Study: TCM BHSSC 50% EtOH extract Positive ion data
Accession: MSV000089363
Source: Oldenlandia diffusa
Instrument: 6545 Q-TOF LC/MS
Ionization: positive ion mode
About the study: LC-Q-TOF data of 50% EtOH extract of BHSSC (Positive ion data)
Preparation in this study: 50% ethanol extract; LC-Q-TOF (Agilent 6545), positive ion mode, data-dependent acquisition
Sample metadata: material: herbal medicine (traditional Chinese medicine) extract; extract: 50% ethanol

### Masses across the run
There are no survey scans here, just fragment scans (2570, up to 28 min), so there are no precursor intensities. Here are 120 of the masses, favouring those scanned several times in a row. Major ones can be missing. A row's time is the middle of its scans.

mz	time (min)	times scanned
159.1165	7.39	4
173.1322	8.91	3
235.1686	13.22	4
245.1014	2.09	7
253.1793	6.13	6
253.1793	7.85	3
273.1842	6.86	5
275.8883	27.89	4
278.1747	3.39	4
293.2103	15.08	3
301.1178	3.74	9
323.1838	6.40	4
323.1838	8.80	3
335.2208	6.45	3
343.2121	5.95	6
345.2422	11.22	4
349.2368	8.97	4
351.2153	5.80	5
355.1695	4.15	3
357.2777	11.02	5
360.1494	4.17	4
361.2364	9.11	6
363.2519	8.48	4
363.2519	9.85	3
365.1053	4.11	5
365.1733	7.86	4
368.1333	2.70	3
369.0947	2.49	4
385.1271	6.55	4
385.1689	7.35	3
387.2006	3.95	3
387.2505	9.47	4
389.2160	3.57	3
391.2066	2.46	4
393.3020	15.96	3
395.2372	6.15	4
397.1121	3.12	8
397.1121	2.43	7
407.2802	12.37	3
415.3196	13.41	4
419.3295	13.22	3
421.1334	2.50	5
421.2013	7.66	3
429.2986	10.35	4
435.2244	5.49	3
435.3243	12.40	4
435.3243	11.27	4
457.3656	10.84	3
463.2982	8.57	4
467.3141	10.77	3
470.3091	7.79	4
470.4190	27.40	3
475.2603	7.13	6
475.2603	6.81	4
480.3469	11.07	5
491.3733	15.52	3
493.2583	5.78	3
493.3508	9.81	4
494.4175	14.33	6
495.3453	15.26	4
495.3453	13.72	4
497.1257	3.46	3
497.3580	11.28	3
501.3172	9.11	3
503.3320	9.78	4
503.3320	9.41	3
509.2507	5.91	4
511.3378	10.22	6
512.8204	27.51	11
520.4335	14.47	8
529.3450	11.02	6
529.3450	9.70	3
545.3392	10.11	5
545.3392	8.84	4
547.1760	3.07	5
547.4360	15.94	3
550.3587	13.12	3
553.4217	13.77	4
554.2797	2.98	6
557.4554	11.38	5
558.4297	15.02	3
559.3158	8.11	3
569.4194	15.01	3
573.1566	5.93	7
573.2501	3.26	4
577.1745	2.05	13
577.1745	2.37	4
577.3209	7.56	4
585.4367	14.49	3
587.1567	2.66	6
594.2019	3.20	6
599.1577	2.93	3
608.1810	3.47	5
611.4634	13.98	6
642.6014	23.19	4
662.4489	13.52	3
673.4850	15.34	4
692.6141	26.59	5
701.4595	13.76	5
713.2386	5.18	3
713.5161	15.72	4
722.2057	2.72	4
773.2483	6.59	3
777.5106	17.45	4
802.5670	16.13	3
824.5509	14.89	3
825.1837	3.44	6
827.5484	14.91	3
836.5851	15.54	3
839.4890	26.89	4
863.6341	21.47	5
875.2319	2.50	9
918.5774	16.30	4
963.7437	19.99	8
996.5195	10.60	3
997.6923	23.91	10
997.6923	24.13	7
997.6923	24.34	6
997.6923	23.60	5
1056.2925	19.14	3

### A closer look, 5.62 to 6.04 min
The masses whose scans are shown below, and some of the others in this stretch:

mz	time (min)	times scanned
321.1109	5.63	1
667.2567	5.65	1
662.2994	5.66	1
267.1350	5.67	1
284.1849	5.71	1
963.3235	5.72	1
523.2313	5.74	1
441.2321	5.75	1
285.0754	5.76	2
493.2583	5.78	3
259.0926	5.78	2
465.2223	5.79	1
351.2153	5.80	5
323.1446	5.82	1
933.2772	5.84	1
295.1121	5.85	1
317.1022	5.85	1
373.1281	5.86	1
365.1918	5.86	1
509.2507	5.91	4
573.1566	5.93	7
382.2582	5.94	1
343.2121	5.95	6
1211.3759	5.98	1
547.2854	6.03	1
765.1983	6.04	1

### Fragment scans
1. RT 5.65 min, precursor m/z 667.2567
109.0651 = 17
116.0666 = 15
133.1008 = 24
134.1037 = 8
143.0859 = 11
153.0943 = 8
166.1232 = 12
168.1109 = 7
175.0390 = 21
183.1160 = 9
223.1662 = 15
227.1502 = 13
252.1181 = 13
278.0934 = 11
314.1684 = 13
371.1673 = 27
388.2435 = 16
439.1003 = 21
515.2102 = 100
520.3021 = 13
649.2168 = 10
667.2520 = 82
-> Fragments with one fitting formula: 166.1232 C10H16NO+, 143.0859 C11H11+, 133.1008 C10H13+. Formula: undetermined. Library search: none.

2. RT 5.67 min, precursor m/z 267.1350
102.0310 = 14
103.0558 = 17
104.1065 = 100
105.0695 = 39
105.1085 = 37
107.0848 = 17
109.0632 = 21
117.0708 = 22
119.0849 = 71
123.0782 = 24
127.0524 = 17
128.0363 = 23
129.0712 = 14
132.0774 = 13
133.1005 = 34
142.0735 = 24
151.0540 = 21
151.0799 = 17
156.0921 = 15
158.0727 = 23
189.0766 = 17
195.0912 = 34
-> [M+H]+ of C13H18N2O4; best candidate, uncertain: Musk tibetene, Cc1c(C)c([N+](=O)[O-])c(C(C)(C)C)c([N+](=O)[O-])c1C. (p = 0.69).
Peak assignments: 104.1065 C5H14NO+ (loss of C8H5NO3) | 105.0695 C8H9+ (loss of C5H10N2O4) | 107.0848 C8H11+ (loss of C5H8N2O4) | 109.0632 C7H9O+ (loss of C6H10N2O3) | 117.0708 C9H9+ (loss of C4H10N2O4) | 119.0849 C9H11+ (loss of C4H8N2O4) | 127.0524 C10H7+ | 133.1005 C10H13+ (loss of C3H6N2O4) | 151.0540 C12H7+ | 195.0912 C13H11N2+
Structure candidates for C13H18N2O4 [M+H]+, most likely first: 69% Musk tibetene, Cc1c(C)c([N+](=O)[O-])c(C(C)(C)C)c([N+](=O)[O-])c1C | 31% not listed

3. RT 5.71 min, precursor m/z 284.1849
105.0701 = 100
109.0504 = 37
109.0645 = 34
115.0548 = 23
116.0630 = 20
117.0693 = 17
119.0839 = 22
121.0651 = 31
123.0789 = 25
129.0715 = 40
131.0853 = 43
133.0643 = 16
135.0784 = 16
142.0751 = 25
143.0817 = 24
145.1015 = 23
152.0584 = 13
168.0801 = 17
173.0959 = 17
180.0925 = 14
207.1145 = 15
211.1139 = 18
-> Ion C15H26NO4+, likely [M+NH4]+ of C15H22O4; structure open. (p = 0.94).
Peak assignments: 105.0701 C8H9+ (loss of C7H17NO4) | 109.0504 C3H9O4+ (loss of C12H17N) | 109.0645 C7H9O+ (loss of C8H17NO3) | 115.0548 C9H7+ | 117.0693 C9H9+ | 119.0839 C9H11+ (loss of C6H15NO4) | 121.0651 C8H9O+ (loss of C7H17NO3) | 123.0789 C8H11O+ (loss of C7H15NO3) | 131.0853 C10H11+ | 133.0643 C9H9O+ | 145.1015 C11H13+ | 168.0801 C12H10N+ | 173.0959 C12H13O+

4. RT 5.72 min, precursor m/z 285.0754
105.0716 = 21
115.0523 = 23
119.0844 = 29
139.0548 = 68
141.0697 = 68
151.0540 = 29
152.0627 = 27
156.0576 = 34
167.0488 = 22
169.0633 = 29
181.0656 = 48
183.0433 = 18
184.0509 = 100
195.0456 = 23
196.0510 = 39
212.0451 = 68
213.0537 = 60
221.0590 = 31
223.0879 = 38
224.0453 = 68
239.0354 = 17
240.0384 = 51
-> Ion C16H13O5+, likely [M+H]+ of C16H12O5; structure open. (p = 0.91).
Peak assignments: 139.0548 C11H7+ (loss of C5H6O5) | 141.0697 C11H9+ (loss of C5H4O5) | 151.0540 C12H7+ (loss of C4H6O5) | 167.0488 C12H7O+ (loss of C4H6O4) | 169.0633 C12H9O+ (loss of C4H4O4) | 181.0656 C13H9O+ (loss of C3H4O4) | 183.0433 C12H7O2+ (loss of C4H6O3) | 213.0537 C13H9O3+ (loss of C3H4O2) | 221.0590 C15H9O2+ (loss of CH2O2 + H2O)

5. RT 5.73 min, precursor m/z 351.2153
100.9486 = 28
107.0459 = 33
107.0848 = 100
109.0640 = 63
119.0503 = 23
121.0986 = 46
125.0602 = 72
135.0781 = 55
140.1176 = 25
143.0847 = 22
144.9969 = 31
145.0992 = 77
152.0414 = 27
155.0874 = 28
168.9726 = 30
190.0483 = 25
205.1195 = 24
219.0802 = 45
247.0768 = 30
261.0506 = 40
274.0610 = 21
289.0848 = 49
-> Best ion formula, uncertain: C20H31O5+. Some main peaks are unassigned, so the spectrum may be mixed.

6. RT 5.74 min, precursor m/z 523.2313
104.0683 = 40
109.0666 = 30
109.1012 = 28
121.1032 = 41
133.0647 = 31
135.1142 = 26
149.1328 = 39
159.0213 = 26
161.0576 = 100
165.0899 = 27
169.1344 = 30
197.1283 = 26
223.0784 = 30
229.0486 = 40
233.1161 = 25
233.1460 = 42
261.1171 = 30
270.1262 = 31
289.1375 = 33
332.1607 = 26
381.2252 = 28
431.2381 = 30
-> Fragments with one fitting formula: 169.1344 C9H17N2O+, 149.1328 C11H17+, 109.1012 C8H13+. Formula: undetermined. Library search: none.

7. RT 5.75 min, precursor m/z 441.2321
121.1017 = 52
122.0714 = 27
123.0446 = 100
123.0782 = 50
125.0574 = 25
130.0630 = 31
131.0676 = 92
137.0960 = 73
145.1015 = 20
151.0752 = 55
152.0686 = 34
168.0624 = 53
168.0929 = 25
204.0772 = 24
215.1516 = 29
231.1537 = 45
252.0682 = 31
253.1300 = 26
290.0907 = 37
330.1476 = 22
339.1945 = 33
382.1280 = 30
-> Fragments with one fitting formula: 145.1015 C11H13+, 123.0446 C7H7O2+, 121.1017 C9H13+. Formula: undetermined. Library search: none.

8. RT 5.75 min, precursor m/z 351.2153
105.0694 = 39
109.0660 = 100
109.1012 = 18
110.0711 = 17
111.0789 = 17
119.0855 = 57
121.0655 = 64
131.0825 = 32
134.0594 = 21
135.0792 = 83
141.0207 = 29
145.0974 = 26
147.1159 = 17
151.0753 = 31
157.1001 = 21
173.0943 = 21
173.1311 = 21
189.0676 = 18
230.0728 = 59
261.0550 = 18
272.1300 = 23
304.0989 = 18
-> Ion C20H31O5+, likely [M+H]+ of C20H30O5; structure open.

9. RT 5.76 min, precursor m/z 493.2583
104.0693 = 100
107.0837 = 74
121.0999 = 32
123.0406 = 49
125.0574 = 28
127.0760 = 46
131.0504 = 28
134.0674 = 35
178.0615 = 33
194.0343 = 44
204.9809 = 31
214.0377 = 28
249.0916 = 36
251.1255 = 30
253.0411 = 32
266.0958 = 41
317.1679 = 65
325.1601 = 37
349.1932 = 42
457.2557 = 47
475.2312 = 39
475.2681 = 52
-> Fragments with one fitting formula: 127.0760 C7H11O2+, 104.0693 C4H10NO2+. Formula: undetermined. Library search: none.

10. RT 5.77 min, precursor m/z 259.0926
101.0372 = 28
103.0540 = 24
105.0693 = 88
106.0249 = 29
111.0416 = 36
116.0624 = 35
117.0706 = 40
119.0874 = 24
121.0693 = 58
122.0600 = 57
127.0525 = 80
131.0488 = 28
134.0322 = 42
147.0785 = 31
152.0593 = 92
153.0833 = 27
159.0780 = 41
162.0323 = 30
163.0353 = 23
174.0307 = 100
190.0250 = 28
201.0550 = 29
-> Fragments with one fitting formula: 117.0706 C9H9+, 103.0540 C8H7+. Formula: undetermined. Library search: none.

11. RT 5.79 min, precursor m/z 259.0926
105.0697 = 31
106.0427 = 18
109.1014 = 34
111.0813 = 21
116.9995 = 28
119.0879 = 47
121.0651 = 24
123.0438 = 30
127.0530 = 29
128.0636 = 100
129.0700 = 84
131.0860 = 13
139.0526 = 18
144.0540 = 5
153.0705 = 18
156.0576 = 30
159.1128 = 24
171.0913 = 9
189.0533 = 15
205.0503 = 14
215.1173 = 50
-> Fragments with one fitting formula: 131.0860 C10H11+, 129.0700 C10H9+, 111.0813 C7H11O+, 109.1014 C8H13+, 105.0697 C8H9+. Formula: undetermined. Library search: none.

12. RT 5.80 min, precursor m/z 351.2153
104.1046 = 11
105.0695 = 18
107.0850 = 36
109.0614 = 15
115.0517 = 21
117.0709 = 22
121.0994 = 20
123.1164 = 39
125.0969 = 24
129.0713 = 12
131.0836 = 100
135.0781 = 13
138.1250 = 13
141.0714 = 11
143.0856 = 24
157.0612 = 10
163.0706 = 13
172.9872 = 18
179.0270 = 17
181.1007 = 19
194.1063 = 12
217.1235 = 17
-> Ion C20H31O5+, likely [M+H]+ of C20H30O5; structure open. Some main peaks are unassigned, so the spectrum may be mixed.

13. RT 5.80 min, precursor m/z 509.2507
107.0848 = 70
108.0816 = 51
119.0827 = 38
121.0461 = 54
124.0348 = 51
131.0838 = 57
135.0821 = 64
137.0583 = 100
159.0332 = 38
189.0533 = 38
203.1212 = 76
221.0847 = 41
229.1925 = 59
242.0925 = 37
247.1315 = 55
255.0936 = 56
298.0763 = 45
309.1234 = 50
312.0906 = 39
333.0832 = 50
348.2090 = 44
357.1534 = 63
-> Fragments with one fitting formula: 108.0816 C7H10N+. Formula: undetermined. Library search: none.

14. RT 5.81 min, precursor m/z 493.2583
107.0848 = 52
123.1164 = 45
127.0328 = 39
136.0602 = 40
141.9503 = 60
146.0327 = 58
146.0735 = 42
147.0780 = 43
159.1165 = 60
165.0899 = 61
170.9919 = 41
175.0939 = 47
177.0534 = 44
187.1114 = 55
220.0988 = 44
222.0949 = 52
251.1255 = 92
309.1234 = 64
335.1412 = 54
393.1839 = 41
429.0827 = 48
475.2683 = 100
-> Fragments with one fitting formula: 159.1165 C12H15+, 123.1164 C9H15+. Formula: undetermined. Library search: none.

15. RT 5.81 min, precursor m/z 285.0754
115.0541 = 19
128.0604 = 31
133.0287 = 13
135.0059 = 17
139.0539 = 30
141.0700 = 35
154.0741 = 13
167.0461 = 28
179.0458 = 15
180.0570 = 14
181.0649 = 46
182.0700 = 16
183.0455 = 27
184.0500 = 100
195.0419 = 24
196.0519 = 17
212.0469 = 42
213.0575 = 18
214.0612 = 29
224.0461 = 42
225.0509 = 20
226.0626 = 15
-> Ion C16H13O5+, likely [M+H]+ of C16H12O5; structure open. (p = 0.89).
Peak assignments: 115.0541 C9H7+ (loss of C7H6O5) | 133.0287 C8H5O2+ (loss of C8H8O3) | 139.0539 C11H7+ (loss of C5H6O5) | 141.0700 C11H9+ (loss of C5H4O5) | 181.0649 C13H9O+ (loss of C3H4O4) | 195.0419 C13H7O2+ (loss of C3H6O3)

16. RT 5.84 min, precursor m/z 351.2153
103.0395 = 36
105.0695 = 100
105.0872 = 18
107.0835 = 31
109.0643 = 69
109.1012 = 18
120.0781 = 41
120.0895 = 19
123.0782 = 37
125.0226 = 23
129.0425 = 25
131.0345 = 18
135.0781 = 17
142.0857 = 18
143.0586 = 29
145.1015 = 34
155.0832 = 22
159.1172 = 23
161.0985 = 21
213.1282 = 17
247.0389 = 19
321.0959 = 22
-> Ion C20H31O5+, likely [M+H]+ of C20H30O5; structure open. Some main peaks are unassigned, so the spectrum may be mixed.

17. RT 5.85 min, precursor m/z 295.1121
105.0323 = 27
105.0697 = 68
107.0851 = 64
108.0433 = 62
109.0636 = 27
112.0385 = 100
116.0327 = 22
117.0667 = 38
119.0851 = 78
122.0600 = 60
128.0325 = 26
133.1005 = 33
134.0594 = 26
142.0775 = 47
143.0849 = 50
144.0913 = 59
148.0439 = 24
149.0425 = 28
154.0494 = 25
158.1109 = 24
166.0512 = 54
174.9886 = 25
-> Fragments with one fitting formula: 143.0849 C11H11+, 133.1005 C10H13+, 119.0851 C9H11+, 116.0327 C4H6NO3+, 107.0851 C8H11+, 105.0697 C8H9+. Formula: undetermined. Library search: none.

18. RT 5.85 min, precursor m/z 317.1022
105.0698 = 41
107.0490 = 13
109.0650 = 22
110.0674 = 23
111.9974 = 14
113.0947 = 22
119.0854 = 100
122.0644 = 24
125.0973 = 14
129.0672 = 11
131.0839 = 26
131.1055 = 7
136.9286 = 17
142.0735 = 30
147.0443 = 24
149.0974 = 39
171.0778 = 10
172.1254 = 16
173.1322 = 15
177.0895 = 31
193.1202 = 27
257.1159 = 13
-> Fragments with one fitting formula: 173.1322 C13H17+, 119.0854 C9H11+, 105.0698 C8H9+. Formula: undetermined. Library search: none.

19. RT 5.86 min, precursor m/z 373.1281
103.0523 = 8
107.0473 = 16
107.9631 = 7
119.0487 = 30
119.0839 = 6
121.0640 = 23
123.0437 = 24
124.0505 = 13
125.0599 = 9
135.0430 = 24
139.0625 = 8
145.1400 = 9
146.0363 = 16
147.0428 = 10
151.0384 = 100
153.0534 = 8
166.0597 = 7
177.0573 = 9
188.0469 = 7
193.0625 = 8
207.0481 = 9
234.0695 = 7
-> Ion C20H21O7+, likely [M+H]+ of C20H20O7; structure open. (p = 0.79).
Peak assignments: 107.0473 C7H7O+ | 119.0487 C8H7O+ | 119.0839 C9H11+ | 121.0640 C8H9O+ | 123.0437 C7H7O2+ | 125.0599 C7H9O2+ | 135.0430 C8H7O2+ | 147.0428 C9H7O2+ | 151.0384 C8H7O3+ | 153.0534 C8H9O3+ | 193.0625 C14H9O+ (loss of C6H12O6) | 207.0481 C7H11O7+ (loss of C13H10)

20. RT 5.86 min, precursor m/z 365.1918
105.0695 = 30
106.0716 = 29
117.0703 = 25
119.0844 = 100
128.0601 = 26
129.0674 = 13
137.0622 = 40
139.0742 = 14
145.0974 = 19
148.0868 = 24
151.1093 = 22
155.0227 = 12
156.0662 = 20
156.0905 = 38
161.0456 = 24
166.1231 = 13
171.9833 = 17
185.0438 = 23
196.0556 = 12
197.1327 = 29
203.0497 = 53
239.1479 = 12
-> Fragments with one fitting formula: 166.1231 C10H16NO+, 117.0703 C9H9+, 105.0695 C8H9+. Formula: undetermined. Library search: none.

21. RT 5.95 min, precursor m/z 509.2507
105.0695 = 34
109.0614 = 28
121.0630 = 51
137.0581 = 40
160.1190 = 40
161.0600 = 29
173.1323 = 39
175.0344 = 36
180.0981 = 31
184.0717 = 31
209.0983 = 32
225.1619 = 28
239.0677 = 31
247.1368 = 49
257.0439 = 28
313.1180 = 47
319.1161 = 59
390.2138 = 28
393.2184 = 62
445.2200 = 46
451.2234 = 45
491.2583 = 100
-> Fragments with one fitting formula: 173.1323 C13H17+, 105.0695 C8H9+. Formula: undetermined. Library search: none.

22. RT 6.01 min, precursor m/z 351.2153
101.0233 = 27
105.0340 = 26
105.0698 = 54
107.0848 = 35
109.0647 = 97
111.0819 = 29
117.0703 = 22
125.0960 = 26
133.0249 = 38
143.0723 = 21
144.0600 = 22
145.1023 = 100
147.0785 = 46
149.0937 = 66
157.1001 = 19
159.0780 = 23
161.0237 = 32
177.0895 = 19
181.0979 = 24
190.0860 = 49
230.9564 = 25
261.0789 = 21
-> Ion C20H31O5+, likely [M+H]+ of C20H30O5; structure open. (p = 0.77).
Peak assignments: 101.0233 C4H5O3+ | 105.0340 C7H5O+ | 105.0698 C8H9+ | 107.0848 C8H11+ | 109.0647 C7H9O+ | 117.0703 C9H9+ | 125.0960 C8H13O+ | 147.0785 C10H11O+ | 157.1001 C12H13+ (loss of C8H18O5) | 161.0237 C9H5O3+ | 177.0895 C11H13O2+ (loss of C9H18O3)

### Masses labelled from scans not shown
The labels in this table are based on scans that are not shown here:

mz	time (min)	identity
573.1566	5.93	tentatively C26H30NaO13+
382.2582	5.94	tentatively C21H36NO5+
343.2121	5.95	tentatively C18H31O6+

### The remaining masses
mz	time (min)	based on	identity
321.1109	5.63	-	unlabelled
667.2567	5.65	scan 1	unlabelled
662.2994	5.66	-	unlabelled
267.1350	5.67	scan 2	tentatively Musk tibetene, C13H18N2O4 [M+H]+
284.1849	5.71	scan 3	probably C15H22O4 [M+NH4]+
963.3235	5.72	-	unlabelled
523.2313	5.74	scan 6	unlabelled
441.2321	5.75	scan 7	unlabelled
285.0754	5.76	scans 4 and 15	probably C16H12O5 [M+H]+
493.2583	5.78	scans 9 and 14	unlabelled
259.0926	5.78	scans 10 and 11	unlabelled
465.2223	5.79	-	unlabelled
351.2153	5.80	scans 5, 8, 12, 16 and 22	probably C20H30O5 [M+H]+
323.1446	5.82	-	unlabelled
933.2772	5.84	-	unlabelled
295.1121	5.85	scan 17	unlabelled
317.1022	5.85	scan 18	unlabelled
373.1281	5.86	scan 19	probably C20H20O7 [M+H]+
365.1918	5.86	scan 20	unlabelled
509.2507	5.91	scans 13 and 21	unlabelled
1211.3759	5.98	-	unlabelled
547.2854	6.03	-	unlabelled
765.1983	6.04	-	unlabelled